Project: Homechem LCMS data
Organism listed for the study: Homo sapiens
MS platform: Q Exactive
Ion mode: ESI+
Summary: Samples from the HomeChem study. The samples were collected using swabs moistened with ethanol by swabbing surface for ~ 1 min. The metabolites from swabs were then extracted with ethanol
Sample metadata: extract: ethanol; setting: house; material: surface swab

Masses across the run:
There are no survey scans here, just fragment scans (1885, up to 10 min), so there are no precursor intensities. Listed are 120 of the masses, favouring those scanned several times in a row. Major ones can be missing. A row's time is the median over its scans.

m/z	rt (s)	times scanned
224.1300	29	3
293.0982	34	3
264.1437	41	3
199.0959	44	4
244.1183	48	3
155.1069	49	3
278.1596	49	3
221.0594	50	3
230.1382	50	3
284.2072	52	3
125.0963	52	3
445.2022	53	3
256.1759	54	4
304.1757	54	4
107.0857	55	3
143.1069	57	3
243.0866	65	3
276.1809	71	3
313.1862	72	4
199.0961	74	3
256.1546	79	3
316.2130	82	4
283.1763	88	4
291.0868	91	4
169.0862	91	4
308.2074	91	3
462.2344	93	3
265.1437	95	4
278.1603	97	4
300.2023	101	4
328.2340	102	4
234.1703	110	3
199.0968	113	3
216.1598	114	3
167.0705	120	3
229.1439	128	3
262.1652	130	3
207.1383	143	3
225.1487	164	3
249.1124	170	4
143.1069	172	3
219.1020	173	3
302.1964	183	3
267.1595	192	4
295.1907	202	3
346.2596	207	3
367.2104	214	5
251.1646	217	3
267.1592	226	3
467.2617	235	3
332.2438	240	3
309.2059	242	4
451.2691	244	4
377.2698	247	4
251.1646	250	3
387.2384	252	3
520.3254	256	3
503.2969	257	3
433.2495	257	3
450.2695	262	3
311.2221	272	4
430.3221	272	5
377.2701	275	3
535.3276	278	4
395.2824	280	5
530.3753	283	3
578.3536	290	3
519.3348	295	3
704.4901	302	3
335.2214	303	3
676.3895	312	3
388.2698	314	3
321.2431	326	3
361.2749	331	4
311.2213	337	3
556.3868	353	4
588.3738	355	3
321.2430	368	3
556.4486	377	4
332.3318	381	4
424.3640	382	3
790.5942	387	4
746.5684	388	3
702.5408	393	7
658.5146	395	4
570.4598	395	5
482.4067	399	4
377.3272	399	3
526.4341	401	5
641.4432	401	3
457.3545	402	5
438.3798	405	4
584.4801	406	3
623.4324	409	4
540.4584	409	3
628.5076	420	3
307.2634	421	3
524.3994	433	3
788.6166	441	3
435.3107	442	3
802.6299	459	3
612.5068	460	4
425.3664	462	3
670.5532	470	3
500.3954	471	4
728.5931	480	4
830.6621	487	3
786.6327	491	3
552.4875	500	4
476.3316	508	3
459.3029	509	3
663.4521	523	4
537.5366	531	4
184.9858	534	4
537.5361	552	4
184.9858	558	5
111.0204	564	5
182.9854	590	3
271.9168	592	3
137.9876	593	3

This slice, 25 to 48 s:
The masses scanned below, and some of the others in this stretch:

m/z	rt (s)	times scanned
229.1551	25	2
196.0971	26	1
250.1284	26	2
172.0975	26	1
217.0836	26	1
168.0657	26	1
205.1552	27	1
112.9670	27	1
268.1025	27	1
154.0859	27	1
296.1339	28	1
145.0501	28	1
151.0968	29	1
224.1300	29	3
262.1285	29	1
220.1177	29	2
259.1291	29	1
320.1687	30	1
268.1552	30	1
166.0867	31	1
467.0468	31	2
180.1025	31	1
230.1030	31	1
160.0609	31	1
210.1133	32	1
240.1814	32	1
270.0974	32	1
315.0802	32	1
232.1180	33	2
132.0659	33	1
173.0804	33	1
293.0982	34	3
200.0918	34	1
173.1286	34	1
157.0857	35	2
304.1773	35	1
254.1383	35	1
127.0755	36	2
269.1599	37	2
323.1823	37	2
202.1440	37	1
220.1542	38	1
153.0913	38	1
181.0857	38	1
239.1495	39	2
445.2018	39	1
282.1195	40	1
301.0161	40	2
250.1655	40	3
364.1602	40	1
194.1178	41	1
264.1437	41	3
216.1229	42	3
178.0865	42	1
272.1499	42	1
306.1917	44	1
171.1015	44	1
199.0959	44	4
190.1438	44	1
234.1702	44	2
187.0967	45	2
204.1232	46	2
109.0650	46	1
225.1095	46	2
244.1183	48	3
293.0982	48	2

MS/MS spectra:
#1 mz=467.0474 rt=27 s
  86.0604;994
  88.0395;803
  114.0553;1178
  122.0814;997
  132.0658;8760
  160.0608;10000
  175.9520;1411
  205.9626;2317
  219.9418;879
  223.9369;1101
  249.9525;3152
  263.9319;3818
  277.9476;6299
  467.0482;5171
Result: Low-mass fragments fit 160.0608 C6H10NO4+, 132.0658 C5H10NO3+, 122.0814 C4H12NO3+, 114.0553 C5H8NO2+, 88.0395 C3H6NO2+, 86.0604 C4H8NO+.

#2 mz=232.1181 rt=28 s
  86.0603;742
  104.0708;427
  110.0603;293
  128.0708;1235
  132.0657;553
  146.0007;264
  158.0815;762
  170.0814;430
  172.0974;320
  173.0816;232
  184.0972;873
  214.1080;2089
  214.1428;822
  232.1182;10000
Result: Composition C10H18NO5+; not identified further. Confidence 1.00.
Peak formulas, by exact mass:
  m/z 86.0603 C4H8NO+
  m/z 104.0708 C4H10NO2+
  m/z 110.0603 C6H8NO+
  m/z 128.0708 C6H10NO2+
  m/z 132.0657 C5H10NO3+
  m/z 158.0815 C7H12NO3+ loss of C3H6O2
  m/z 170.0814 C8H12NO3+ loss of C2H6O2
  m/z 172.0974 C8H14NO3+ loss of C2H4O2
  m/z 173.0816 C8H13O4+ loss of C2H5NO
  m/z 184.0972 C9H14NO3+ loss of CH4O2
  m/z 214.1080 C10H16NO4+ loss of H2O
  m/z 232.1182 C10H18NO5+ precursor

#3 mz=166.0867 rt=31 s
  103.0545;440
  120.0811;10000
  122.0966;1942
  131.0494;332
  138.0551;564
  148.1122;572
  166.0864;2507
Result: Putatively Phenylalanine (C9H11NO2, [M+H]+): NC(Cc1ccccc1)C(=O)O No standard was run, so an isomer is possible. Compound class: Organic acids and derivatives > Carboxylic acids and derivatives.
Peak formulas, by exact mass:
  m/z 103.0545 C8H7+ loss of CH5NO2
  m/z 120.0811 C8H10N+ loss of CH2O2
  m/z 131.0494 C9H7O+ loss of H2O + NH3
  m/z 166.0864 C9H12NO2+ precursor

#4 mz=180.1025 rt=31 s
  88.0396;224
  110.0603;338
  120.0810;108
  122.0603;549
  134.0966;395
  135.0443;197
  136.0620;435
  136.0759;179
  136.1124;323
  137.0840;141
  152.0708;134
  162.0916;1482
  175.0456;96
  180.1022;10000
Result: Composition C10H14NO2+; not identified further. Confidence 1.00.
Peak formulas, by exact mass:
  m/z 88.0396 C3H6NO2+ loss of C7H8
  m/z 110.0603 C6H8NO+ loss of C4H6O
  m/z 120.0810 C8H10N+ loss of C2H4O2
  m/z 122.0603 C7H8NO+ loss of C3H6O
  m/z 134.0966 C9H12N+ loss of CH2O2
  m/z 135.0443 C8H7O2+ loss of C2H7N
  m/z 136.0759 C8H10NO+ loss of C2H4O
  m/z 136.1124 C9H14N+ loss of CO2
  m/z 152.0708 C8H10NO2+ loss of C2H4
  m/z 162.0916 C10H12NO+ loss of H2O
  m/z 180.1022 C10H14NO2+ precursor

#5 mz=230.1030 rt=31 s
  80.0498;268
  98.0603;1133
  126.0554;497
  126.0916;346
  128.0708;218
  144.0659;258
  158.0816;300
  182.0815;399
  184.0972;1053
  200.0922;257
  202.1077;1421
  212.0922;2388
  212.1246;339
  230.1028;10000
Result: Composition C10H16NO5+; not identified further. Confidence 0.95.
Peak formulas, by exact mass:
  m/z 80.0498 C5H6N+
  m/z 98.0603 C5H8NO+
  m/z 126.0554 C6H8NO2+
  m/z 126.0916 C7H12NO+
  m/z 128.0708 C6H10NO2+
  m/z 144.0659 C6H10NO3+ loss of C4H6O2
  m/z 158.0816 C7H12NO3+ loss of C3H4O2
  m/z 182.0815 C9H12NO3+ loss of CH4O2
  m/z 184.0972 C9H14NO3+ loss of CH2O2
  m/z 200.0922 C9H14NO4+ loss of CH2O
  m/z 202.1077 C9H16NO4+ loss of CO
  m/z 212.0922 C10H14NO4+ loss of H2O
  m/z 230.1028 C10H16NO5+ precursor

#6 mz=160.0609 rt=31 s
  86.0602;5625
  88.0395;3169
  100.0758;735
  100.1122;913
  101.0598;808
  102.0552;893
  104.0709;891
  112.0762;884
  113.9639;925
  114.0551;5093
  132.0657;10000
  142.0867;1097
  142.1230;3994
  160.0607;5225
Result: Composition C6H10NO4+; not identified further. Confidence 0.99.
Peak formulas, by exact mass:
  m/z 86.0602 C4H8NO+ loss of C2H2O3
  m/z 88.0395 C3H6NO2+ loss of C3H4O2
  m/z 101.0598 C5H9O2+ loss of CHNO2
  m/z 102.0552 C4H8NO2+ loss of C2H2O2
  m/z 104.0709 C4H10NO2+ loss of C2O2
  m/z 114.0551 C5H8NO2+ loss of CH2O2
  m/z 132.0657 C5H10NO3+ loss of CO
  m/z 160.0607 C6H10NO4+ precursor

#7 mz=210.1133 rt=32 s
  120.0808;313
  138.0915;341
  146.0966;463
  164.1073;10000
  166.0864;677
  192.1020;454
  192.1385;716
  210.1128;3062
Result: [M+H]+ of C11H15NO3; best candidate, uncertain: 2-(2-hydroxyethylamino)-3-phenylpropanoic acid, O=C(O)C(Cc1ccccc1)NCCO. Confidence 0.68. Likely class: Carboxylic acids and derivatives.
Peak formulas, by exact mass:
  m/z 146.0966 C10H12N+ loss of CH2O2 + H2O
  m/z 164.1073 C10H14NO+ loss of CH2O2
  m/z 166.0864 C9H12NO2+ loss of C2H4O
  m/z 192.1020 C11H14NO2+ loss of H2O
  m/z 210.1128 C11H16NO3+ precursor
Possible structures for C11H15NO3 [M+H]+ (probability):
  2-(2-hydroxyethylamino)-3-phenylpropanoic acid, O=C(O)C(Cc1ccccc1)NCCO 0.68
  none of these 0.32

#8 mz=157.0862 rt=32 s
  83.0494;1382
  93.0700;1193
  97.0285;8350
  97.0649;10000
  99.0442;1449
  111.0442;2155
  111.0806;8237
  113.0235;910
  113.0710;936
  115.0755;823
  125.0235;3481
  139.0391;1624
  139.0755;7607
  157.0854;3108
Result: Composition C8H13O3+; not identified further. Confidence 1.00.
Peak formulas, by exact mass:
  m/z 83.0494 C5H7O+ loss of C3H6O2
  m/z 93.0700 C7H9+ loss of CH2O2 + H2O
  m/z 97.0285 C5H5O2+ loss of C3H8O
  m/z 97.0649 C6H9O+ loss of C2H4O2
  m/z 99.0442 C5H7O2+ loss of C3H6O
  m/z 111.0442 C6H7O2+ loss of C2H6O
  m/z 111.0806 C7H11O+ loss of CH2O2
  m/z 113.0235 C5H5O3+ loss of C3H8
  m/z 115.0755 C6H11O2+ loss of C2H2O
  m/z 139.0755 C8H11O2+ loss of H2O
  m/z 157.0854 C8H13O3+ precursor

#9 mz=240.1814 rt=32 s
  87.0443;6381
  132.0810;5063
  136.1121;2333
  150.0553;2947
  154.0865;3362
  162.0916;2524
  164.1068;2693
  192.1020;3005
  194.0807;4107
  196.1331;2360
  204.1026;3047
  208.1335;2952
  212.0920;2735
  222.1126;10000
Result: Composition C10H26NO5+; not identified further. A better scan would help confirm this.

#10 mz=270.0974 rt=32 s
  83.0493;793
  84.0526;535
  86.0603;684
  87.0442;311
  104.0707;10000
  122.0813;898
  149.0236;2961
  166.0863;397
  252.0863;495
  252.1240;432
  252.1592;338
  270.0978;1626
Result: Likely formula C12H15NO6 ([M+H]+, ion C12H16NO6+). Confidence 0.97. Likely class: Benzene and substituted derivatives.
Peak formulas, by exact mass:
  m/z 83.0493 C5H7O+
  m/z 86.0603 C4H8NO+
  m/z 104.0707 C4H10NO2+
  m/z 122.0813 C4H12NO3+
  m/z 149.0236 C8H5O3+
  m/z 252.0863 C12H14NO5+ loss of H2O
  m/z 270.0978 C12H16NO6+ precursor

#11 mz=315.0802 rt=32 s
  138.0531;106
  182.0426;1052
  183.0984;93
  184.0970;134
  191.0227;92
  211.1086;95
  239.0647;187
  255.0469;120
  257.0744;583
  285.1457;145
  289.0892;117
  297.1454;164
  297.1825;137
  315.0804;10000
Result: [M+Na]+ of C10H16N2O8; best candidate, uncertain: EDTA, O=C(O)CN(CCN(CC(=O)O)CC(=O)O)CC(=O)O. Confidence 0.61. Likely class: Carboxylic acids and derivatives.
Peak formulas, by exact mass:
  m/z 138.0531 C5H9NNaO2+
  m/z 182.0426 C6H9NNaO4+
  m/z 184.0970 C9H14NO3+
  m/z 239.0647 C8H12N2NaO5+ loss of C2H4O3
  m/z 255.0469 C9H12NaO7+ loss of CH4N2O
  m/z 257.0744 C8H14N2NaO6+ loss of C2H2O2
  m/z 315.0804 C10H16N2NaO8+ precursor
Possible structures for C10H16N2O8 [M+Na]+ (probability):
  EDTA, O=C(O)CN(CCN(CC(=O)O)CC(=O)O)CC(=O)O 0.61
  C=COON(CCN(CC(=O)O)CC(=O)O)OOC=C 0.04
  none of these 0.35

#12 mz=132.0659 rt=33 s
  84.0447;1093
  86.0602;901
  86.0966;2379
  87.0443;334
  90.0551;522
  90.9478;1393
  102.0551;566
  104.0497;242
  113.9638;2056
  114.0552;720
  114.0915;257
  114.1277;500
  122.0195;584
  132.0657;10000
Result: Composition C5H10NO3+; not identified further. Possibly formed in the source.

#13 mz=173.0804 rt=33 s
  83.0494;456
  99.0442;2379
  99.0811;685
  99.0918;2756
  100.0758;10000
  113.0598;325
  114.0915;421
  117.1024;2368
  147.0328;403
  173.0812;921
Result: Composition C8H13O4+; not identified further. Some main peaks are unassigned, so the spectrum may be mixed.

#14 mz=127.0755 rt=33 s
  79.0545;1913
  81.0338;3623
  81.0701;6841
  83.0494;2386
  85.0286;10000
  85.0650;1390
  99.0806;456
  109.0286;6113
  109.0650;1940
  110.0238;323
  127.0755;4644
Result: Likely formula C7H10O2 ([M+H]+, ion C7H11O2+). Confidence 0.80.
Peak formulas, by exact mass:
  m/z 79.0545 C6H7+ loss of CH4O2
  m/z 81.0338 C5H5O+ loss of C2H6O
  m/z 81.0701 C6H9+ loss of CH2O2
  m/z 83.0494 C5H7O+ loss of C2H4O
  m/z 85.0286 C4H5O2+ loss of C3H6
  m/z 85.0650 C5H9O+ loss of C2H2O
  m/z 99.0806 C6H11O+ loss of CO
  m/z 109.0650 C7H9O+ loss of H2O
  m/z 127.0755 C7H11O2+ precursor
Possible structures for C7H10O2 [M+H]+ (probability):
  2-oxohept-3-enal, CCCC=CC(=O)C=O 0.04
  5-propylfuran-3-one, CCCC1=CC(=O)CO1 0.04
  2-propylbut-2-enedial, CCCC(C=O)=CC=O 0.04
  4-oxohept-2-enal, CCCC(=O)C=CC=O 0.04
  none of these 0.84

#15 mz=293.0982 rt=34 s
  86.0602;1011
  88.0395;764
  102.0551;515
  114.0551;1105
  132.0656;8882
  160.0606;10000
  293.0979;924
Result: Comes out with scan 11, and the two masses fit one molecule, C10H16N2O8, as [M+Na]+ there and [M+H]+ here. Putatively EDTA (C10H16N2O8, [M+H]+): O=C(O)CN(CCN(CC(=O)O)CC(=O)O)CC(=O)O. (Carboxylic acids and derivatives).
Peak formulas, by exact mass:
  m/z 86.0602 C4H8NO+
  m/z 88.0395 C3H6NO2+
  m/z 102.0551 C4H8NO2+
  m/z 114.0551 C5H8NO2+
  m/z 132.0656 C5H10NO3+
  m/z 160.0606 C6H10NO4+ (*CCN(CC(=O)O)CC(=O)O)
  m/z 293.0979 C10H17N2O8+ precursor

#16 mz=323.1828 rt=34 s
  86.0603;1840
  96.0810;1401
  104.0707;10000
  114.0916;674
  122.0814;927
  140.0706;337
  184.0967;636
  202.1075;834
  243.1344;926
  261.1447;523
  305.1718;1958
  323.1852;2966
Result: Neutral losses: H2O to 305.1718. Ranked ion formulas (unconfirmed): C13H27N2O7+, score 0.65; C14H31N2O2S2+, score 0.10. If right, neutral C13H26N2O7, [M+H]+. Under C13H27N2O7+: fragments: 305.1718 C13H25N2O6+, 261.1447 C11H21N2O5+, 243.1344 C11H19N2O4+, 202.1075 C9H16NO4+, 122.0814 C4H12NO3+, 114.0916 C6H12NO+, 104.0707 C4H10NO2+, 96.0810 C6H10N+, 86.0603 C4H8NO+.

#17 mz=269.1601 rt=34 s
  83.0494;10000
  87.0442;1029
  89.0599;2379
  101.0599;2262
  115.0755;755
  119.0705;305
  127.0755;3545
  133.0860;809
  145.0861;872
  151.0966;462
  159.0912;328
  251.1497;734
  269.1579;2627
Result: Likely formula C11H24O7 ([M+H]+, ion C11H25O7+). Confidence 1.00. Likely class: Organooxygen compounds.
Peak formulas, by exact mass:
  m/z 83.0494 C5H7O+
  m/z 87.0442 C4H7O2+
  m/z 89.0599 C4H9O2+
  m/z 101.0599 C5H9O2+
  m/z 115.0755 C6H11O2+
  m/z 127.0755 C7H11O2+
  m/z 133.0860 C6H13O3+
  m/z 145.0861 C7H13O3+
  m/z 151.0966 C6H15O4+
  m/z 251.1497 C11H23O6+ loss of H2O
  m/z 269.1579 C11H25O7+ precursor
Possible structures for C11H24O7 [M+H]+ (probability):
  OCCOCCOCCOCC(CO)(CO)CO 0.14
  OCCOCC(CO)(COCCO)COCCO 0.03
  OCCOCCC(O)C(O)(CO)CCOCCO 0.03
  none of these 0.80

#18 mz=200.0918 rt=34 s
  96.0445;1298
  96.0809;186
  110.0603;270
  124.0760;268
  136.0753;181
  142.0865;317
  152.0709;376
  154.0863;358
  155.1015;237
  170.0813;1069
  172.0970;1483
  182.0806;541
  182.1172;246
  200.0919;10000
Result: Composition C9H14NO4+; not identified further. Confidence 1.00.
Peak formulas, by exact mass:
  m/z 96.0445 C5H6NO+
  m/z 96.0809 C6H10N+
  m/z 110.0603 C6H8NO+ loss of C3H6O3
  m/z 124.0760 C7H10NO+ loss of C2H4O3
  m/z 136.0753 C8H10NO+ loss of CH2O2 + H2O
  m/z 142.0865 C7H12NO2+ loss of C2H2O2
  m/z 152.0709 C8H10NO2+ loss of CH4O2
  m/z 154.0863 C8H12NO2+ loss of CH2O2
  m/z 170.0813 C8H12NO3+ loss of CH2O
  m/z 172.0970 C8H14NO3+ loss of CO
  m/z 182.0806 C9H12NO3+ loss of H2O
  m/z 200.0919 C9H14NO4+ precursor

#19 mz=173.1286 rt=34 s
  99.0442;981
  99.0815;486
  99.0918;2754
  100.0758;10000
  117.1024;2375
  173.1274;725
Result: [M+H]+ of C8H16N2O2; best candidate, uncertain: N-[2-(propanoylamino)ethyl]propanamide, CCC(=O)NCCNC(=O)CC. Confidence 0.52. Likely class: Carboxylic acids and derivatives.
Peak formulas, by exact mass:
  m/z 99.0442 C5H7O2+ loss of C3H10N2
  m/z 99.0815 C6H11O+ loss of C2H6N2O
  m/z 99.0918 C5H11N2+ loss of C3H6O2
  m/z 100.0758 C5H10NO+ loss of C3H7NO
  m/z 117.1024 C5H13N2O+ loss of C3H4O
  m/z 173.1274 C8H17N2O2+ precursor
Possible structures for C8H16N2O2 [M+H]+ (probability):
  N-[2-(propanoylamino)ethyl]propanamide, CCC(=O)NCCNC(=O)CC 0.52
  none of these 0.48

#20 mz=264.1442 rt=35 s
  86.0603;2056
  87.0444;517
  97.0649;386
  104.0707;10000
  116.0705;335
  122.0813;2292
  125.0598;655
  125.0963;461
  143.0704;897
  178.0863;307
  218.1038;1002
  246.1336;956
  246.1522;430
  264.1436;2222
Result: Tentative composition C11H22NO6+. Confidence 0.69.
Peak formulas, by exact mass:
  m/z 86.0603 C4H8NO+
  m/z 87.0444 C4H7O2+
  m/z 104.0707 C4H10NO2+
  m/z 122.0813 C4H12NO3+
  m/z 125.0598 C7H9O2+
  m/z 125.0963 C8H13O+
  m/z 143.0704 C7H11O3+
  m/z 246.1336 C11H20NO5+ loss of H2O
  m/z 264.1436 C11H22NO6+ precursor

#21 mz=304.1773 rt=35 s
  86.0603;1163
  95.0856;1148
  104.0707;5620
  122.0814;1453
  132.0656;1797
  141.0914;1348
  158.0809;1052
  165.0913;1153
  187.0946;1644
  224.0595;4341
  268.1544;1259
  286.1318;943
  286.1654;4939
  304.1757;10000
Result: Likely formula C14H25NO6 ([M+H]+, ion C14H26NO6+). A better scan would help confirm this. Confidence 0.72.
Peak formulas, by exact mass:
  m/z 86.0603 C4H8NO+
  m/z 95.0856 C7H11+
  m/z 104.0707 C4H10NO2+
  m/z 122.0814 C4H12NO3+
  m/z 132.0656 C5H10NO3+
  m/z 141.0914 C8H13O2+
  m/z 158.0809 C7H12NO3+
  m/z 165.0913 C10H13O2+
  m/z 268.1544 C14H22NO4+ loss of 2 H2O
  m/z 286.1654 C14H24NO5+ loss of H2O
  m/z 304.1757 C14H26NO6+ precursor

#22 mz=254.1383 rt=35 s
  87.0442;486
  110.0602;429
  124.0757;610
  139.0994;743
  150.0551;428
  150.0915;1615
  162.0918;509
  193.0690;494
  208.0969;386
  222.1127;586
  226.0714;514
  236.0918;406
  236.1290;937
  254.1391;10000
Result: Tentative composition C13H20NO4+. This ion alone may not settle the call. Confidence 0.87.
Peak formulas, by exact mass:
  m/z 87.0442 C4H7O2+
  m/z 110.0602 C6H8NO+
  m/z 124.0757 C7H10NO+
  m/z 150.0551 C8H8NO2+
  m/z 150.0915 C9H12NO+
  m/z 162.0918 C10H12NO+ loss of C3H8O3
  m/z 208.0969 C11H14NO3+ loss of C2H6O
  m/z 222.1127 C12H16NO3+ loss of CH4O
  m/z 236.1290 C13H18NO3+ loss of H2O
  m/z 254.1391 C13H20NO4+ precursor

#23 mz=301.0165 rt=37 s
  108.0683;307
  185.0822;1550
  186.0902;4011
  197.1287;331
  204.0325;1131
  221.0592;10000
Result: Neutral losses: SO3 to 221.0592. Ranked ion formulas (unconfirmed): C10H10ClN4O3S+, score 0.12.

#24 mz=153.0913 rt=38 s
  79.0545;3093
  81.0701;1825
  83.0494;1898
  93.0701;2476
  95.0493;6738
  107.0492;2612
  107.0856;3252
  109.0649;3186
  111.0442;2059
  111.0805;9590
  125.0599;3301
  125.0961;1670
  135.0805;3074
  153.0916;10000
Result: Composition C9H13O2+; not identified further. Confidence 1.00.
Peak formulas, by exact mass:
  m/z 79.0545 C6H7+ loss of C3H6O2
  m/z 81.0701 C6H9+ loss of C3H4O2
  m/z 83.0494 C5H7O+ loss of C4H6O
  m/z 93.0701 C7H9+ loss of C2H4O2
  m/z 95.0493 C6H7O+ loss of C3H6O
  m/z 107.0492 C7H7O+ loss of C2H6O
  m/z 107.0856 C8H11+ loss of CH2O2
  m/z 109.0649 C7H9O+ loss of C2H4O
  m/z 111.0442 C6H7O2+ loss of C3H6
  m/z 111.0805 C7H11O+ loss of C2H2O
  m/z 125.0599 C7H9O2+ loss of C2H4
  m/z 125.0961 C8H13O+ loss of CO
  m/z 135.0805 C9H11O+ loss of H2O
  m/z 153.0916 C9H13O2+ precursor

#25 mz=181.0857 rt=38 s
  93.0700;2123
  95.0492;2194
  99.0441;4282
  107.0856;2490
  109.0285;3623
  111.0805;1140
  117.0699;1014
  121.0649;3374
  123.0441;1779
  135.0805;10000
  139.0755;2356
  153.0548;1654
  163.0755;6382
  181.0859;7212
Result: Composition C10H13O3+; not identified further. Confidence 1.00.
Peak formulas, by exact mass:
  m/z 93.0700 C7H9+ loss of C3H4O3
  m/z 95.0492 C6H7O+ loss of C4H6O2
  m/z 99.0441 C5H7O2+ loss of C5H6O
  m/z 107.0856 C8H11+ loss of C2H2O3
  m/z 109.0285 C6H5O2+ loss of C4H8O
  m/z 111.0805 C7H11O+ loss of C3H2O2
  m/z 117.0699 C9H9+ loss of CH2O2 + H2O
  m/z 121.0649 C8H9O+ loss of C2H4O2
  m/z 123.0441 C7H7O2+ loss of C3H6O
  m/z 135.0805 C9H11O+ loss of CH2O2
  m/z 139.0755 C8H11O2+ loss of C2H2O
  m/z 153.0548 C8H9O3+ loss of C2H4
  m/z 163.0755 C10H11O2+ loss of H2O
  m/z 181.0859 C10H13O3+ precursor

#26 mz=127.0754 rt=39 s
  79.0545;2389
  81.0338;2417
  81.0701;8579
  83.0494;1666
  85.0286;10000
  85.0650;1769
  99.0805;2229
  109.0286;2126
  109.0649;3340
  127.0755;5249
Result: Composition C7H11O2+; not identified further. Confidence 1.00.
Peak formulas, by exact mass:
  m/z 79.0545 C6H7+ loss of CH4O2
  m/z 81.0338 C5H5O+ loss of C2H6O
  m/z 81.0701 C6H9+ loss of CH2O2
  m/z 83.0494 C5H7O+ loss of C2H4O
  m/z 85.0286 C4H5O2+ loss of C3H6
  m/z 85.0650 C5H9O+ loss of C2H2O
  m/z 99.0805 C6H11O+ loss of CO
  m/z 109.0649 C7H9O+ loss of H2O
  m/z 127.0755 C7H11O2+ precursor

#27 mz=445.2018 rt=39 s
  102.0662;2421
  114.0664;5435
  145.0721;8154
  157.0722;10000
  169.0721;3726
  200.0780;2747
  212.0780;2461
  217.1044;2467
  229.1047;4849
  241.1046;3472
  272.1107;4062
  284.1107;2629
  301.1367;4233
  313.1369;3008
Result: Low-mass fragments fit 169.0721 C6H9N4O2+, 114.0664 C4H8N3O+, 102.0662 C3H8N3O+. Ranked ion formulas (unconfirmed): C21H29N6O3S+, score 0.36.

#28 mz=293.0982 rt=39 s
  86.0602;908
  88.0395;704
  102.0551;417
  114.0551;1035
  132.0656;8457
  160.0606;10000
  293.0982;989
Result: Elutes with scan 11, and the two masses fit one molecule, C10H16N2O8, as [M+Na]+ there and [M+H]+ here. Putatively EDTA (C10H16N2O8, [M+H]+): O=C(O)CN(CCN(CC(=O)O)CC(=O)O)CC(=O)O. Class: Organic acids and derivatives > Carboxylic acids and derivatives.
Peak formulas, by exact mass:
  m/z 86.0602 C4H8NO+
  m/z 88.0395 C3H6NO2+
  m/z 102.0551 C4H8NO2+
  m/z 114.0551 C5H8NO2+
  m/z 132.0656 C5H10NO3+
  m/z 160.0606 C6H10NO4+ (*CCN(CC(=O)O)CC(=O)O)
  m/z 293.0982 C10H17N2O8+ precursor

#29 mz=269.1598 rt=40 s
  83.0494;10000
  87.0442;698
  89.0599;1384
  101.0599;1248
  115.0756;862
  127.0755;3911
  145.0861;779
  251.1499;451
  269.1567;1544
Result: Likely formula C11H24O7 ([M+H]+, ion C11H25O7+). Confidence 1.00. Likely class: Organooxygen compounds.
Peak formulas, by exact mass:
  m/z 83.0494 C5H7O+
  m/z 87.0442 C4H7O2+
  m/z 89.0599 C4H9O2+
  m/z 101.0599 C5H9O2+
  m/z 115.0756 C6H11O2+
  m/z 127.0755 C7H11O2+
  m/z 145.0861 C7H13O3+
  m/z 251.1499 C11H23O6+ loss of H2O
  m/z 269.1567 C11H25O7+ precursor
Possible structures for C11H24O7 [M+H]+ (probability):
  OCCOCCOCCOCC(CO)(CO)CO 0.14
  OCCOCC(CO)(COCCO)COCCO 0.03
  OCCOCCC(O)C(O)(CO)CCOCCO 0.03
  none of these 0.80

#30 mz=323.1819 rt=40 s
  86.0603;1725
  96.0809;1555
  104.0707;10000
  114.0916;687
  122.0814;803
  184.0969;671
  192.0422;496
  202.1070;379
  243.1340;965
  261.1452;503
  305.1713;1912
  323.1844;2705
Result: Formula C13H26N2O7 ([M+H]+), rings plus double bonds: 2. No structure assigned.
Peak formulas, by exact mass:
  m/z 86.0603 C4H8NO+
  m/z 96.0809 C6H10N+
  m/z 104.0707 C4H10NO2+
  m/z 114.0916 C6H12NO+
  m/z 122.0814 C4H12NO3+
  m/z 243.1340 C11H19N2O4+
  m/z 261.1452 C11H21N2O5+ loss of C2H6O2
  m/z 305.1713 C13H25N2O6+ loss of H2O
  m/z 323.1844 C13H27N2O7+ precursor

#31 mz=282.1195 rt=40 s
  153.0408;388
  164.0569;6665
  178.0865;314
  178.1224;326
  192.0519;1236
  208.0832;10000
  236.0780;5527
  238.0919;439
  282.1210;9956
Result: Likely formula C11H15N5O4 ([M+H]+, ion C11H16N5O4+). Confidence 0.95. Likely class: Imidazopyrimidines.
Peak formulas, by exact mass:
  m/z 164.0569 C6H6N5O+
  m/z 192.0519 C7H6N5O2+ loss of C4H10O2
  m/z 208.0832 C8H10N5O2+ loss of C3H6O2
  m/z 236.0780 C9H10N5O3+ loss of C2H6O
  m/z 282.1210 C11H16N5O4+ precursor

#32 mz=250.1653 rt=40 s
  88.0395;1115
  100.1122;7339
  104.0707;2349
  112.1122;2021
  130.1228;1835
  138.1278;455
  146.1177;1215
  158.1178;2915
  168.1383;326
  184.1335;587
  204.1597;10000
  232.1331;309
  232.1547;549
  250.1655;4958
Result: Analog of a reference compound (CC(C)CC(NCC(O)C(O)CO)C(=O)O); mass difference +14.0157, +CH2. 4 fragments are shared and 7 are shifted. Likely C11H23NO5, observed as [M+H]+. Treat the relationship as a lead only.
Peak formulas, by exact mass:
  m/z 88.0395 C3H6NO2+
  m/z 100.1122 C6H14N+
  m/z 104.0707 C4H10NO2+
  m/z 112.1122 C7H14N+
  m/z 146.1177 C7H16NO2+
  m/z 158.1178 C8H16NO2+ loss of C3H8O3
  m/z 168.1383 C10H18NO+
  m/z 204.1597 C10H22NO3+ loss of CH2O2
  m/z 232.1547 C11H22NO4+ loss of H2O
  m/z 250.1655 C11H24NO5+ precursor

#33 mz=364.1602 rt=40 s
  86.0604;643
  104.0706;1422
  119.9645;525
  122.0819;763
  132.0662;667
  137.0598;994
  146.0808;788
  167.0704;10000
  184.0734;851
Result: Tentative composition C15H26NO9+. Confidence 0.73.
Peak formulas, by exact mass:
  m/z 137.0598 C8H9O2+
  m/z 167.0704 C9H11O3+

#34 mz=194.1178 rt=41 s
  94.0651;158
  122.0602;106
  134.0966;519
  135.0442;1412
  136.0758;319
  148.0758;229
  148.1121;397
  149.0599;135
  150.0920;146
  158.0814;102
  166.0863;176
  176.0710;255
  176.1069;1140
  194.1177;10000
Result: Composition C11H16NO2+; not identified further. A better scan would help confirm this. Confidence 0.97.
Peak formulas, by exact mass:
  m/z 94.0651 C6H8N+
  m/z 122.0602 C7H8NO+ loss of C4H8O
  m/z 134.0966 C9H12N+ loss of C2H4O2
  m/z 135.0442 C8H7O2+ loss of C3H9N
  m/z 136.0758 C8H10NO+ loss of C3H6O
  m/z 148.0758 C9H10NO+ loss of C2H6O
  m/z 148.1121 C10H14N+ loss of CH2O2
  m/z 149.0599 C9H9O2+ loss of C2H7N
  m/z 150.0920 C9H12NO+ loss of C2H4O
  m/z 166.0863 C9H12NO2+ loss of C2H4
  m/z 176.1069 C11H14NO+ loss of H2O
  m/z 194.1177 C11H16NO2+ precursor

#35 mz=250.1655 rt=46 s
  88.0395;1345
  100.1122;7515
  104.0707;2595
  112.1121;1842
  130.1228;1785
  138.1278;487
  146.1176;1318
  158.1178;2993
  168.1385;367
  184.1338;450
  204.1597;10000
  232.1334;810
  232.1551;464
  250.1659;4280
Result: Likely formula C11H23NO5 ([M+H]+, ion C11H24NO5+). Confidence 0.99. Likely class: Carboxylic acids and derivatives.
Peak formulas, by exact mass:
  m/z 88.0395 C3H6NO2+
  m/z 100.1122 C6H14N+
  m/z 104.0707 C4H10NO2+
  m/z 112.1121 C7H14N+
  m/z 130.1228 C7H16NO+
  m/z 138.1278 C9H16N+
  m/z 146.1176 C7H16NO2+
  m/z 158.1178 C8H16NO2+ loss of C3H8O3
  m/z 184.1338 C10H18NO2+
  m/z 204.1597 C10H22NO3+ loss of CH2O2
  m/z 232.1551 C11H22NO4+ loss of H2O
  m/z 250.1659 C11H24NO5+ precursor
Possible structures for C11H23NO5 [M+H]+ (probability):
  CCCCCC(NCC(O)C(O)CO)C(=O)O (in silico) 0.09
  CCCCCC(NC(CO)(CO)CO)C(=O)O (in silico) 0.03
  none of these 0.88

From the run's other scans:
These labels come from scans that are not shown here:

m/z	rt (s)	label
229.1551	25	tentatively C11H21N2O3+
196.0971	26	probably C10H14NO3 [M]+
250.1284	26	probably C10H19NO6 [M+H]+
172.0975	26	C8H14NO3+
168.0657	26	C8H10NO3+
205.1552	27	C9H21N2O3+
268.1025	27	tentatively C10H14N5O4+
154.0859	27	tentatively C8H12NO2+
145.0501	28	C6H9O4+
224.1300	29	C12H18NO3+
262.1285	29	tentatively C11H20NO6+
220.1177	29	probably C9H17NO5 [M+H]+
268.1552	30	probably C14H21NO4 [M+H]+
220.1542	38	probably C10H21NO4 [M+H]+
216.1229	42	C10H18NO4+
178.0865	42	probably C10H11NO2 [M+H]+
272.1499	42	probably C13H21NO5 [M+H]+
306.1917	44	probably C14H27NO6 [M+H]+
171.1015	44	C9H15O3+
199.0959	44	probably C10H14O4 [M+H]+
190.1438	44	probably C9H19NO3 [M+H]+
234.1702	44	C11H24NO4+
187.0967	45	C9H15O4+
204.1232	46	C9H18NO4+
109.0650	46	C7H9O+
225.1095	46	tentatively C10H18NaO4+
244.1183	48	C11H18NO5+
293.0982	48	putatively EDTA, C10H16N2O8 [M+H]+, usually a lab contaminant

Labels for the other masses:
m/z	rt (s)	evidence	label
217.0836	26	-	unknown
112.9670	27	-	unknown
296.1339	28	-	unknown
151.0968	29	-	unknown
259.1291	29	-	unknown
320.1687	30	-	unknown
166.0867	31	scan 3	putatively Phenylalanine, C9H11NO2 [M+H]+
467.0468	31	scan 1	unknown
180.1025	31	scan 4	C10H14NO2+
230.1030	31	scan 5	C10H16NO5+
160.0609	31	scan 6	C6H10NO4+
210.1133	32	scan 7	tentatively 2-(2-hydroxyethylamino)-3-phenylpropanoic acid, C11H15NO3 [M+H]+
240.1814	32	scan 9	probably C10H26NO5+
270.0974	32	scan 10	probably C12H15NO6 [M+H]+
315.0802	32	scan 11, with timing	probably [M+Na]+ of the molecule that gives 293.0982 (putatively EDTA), usually a lab contaminant
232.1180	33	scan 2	C10H18NO5+
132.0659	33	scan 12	probably C5H10NO3+
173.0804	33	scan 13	probably C8H13O4+ (the spectrum may be mixed)
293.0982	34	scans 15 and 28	putatively EDTA, C10H16N2O8 [M+H]+, usually a lab contaminant
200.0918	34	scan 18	C9H14NO4+
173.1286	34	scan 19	tentatively N-[2-(propanoylamino)ethyl]propanamide, C8H16N2O2 [M+H]+, usually a lab contaminant
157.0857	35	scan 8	C8H13O3+
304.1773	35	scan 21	probably C14H25NO6 [M+H]+
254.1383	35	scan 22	tentatively C13H20NO4+
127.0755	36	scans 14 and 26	probably C7H10O2 [M+H]+
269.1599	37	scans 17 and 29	probably C11H24O7 [M+H]+
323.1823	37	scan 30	probably C13H26N2O7 [M+H]+
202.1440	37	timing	probably [M+H-H2O]+ of the molecule that gives 220.1542 (C10H21NO4)
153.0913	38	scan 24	C9H13O2+
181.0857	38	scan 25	C10H13O3+
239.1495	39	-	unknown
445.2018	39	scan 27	unknown
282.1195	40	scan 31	probably C11H15N5O4 [M+H]+
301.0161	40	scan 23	unknown
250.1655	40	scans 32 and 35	probably C11H23NO5 [M+H]+
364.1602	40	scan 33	tentatively C15H26NO9+
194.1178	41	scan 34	probably C11H16NO2+
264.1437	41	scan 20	tentatively C11H22NO6+

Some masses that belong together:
- At 34 s, 2 masses probably come from one molecule, putatively EDTA (C10H16N2O8), usually a lab contaminant: 293.0982 [M+H]+ and 315.0802 [M+Na]+.
- At 38 s, 2 masses probably come from one molecule, C10H21NO4: 220.1542 [M+H]+ and 202.1440 [M+H-H2O]+.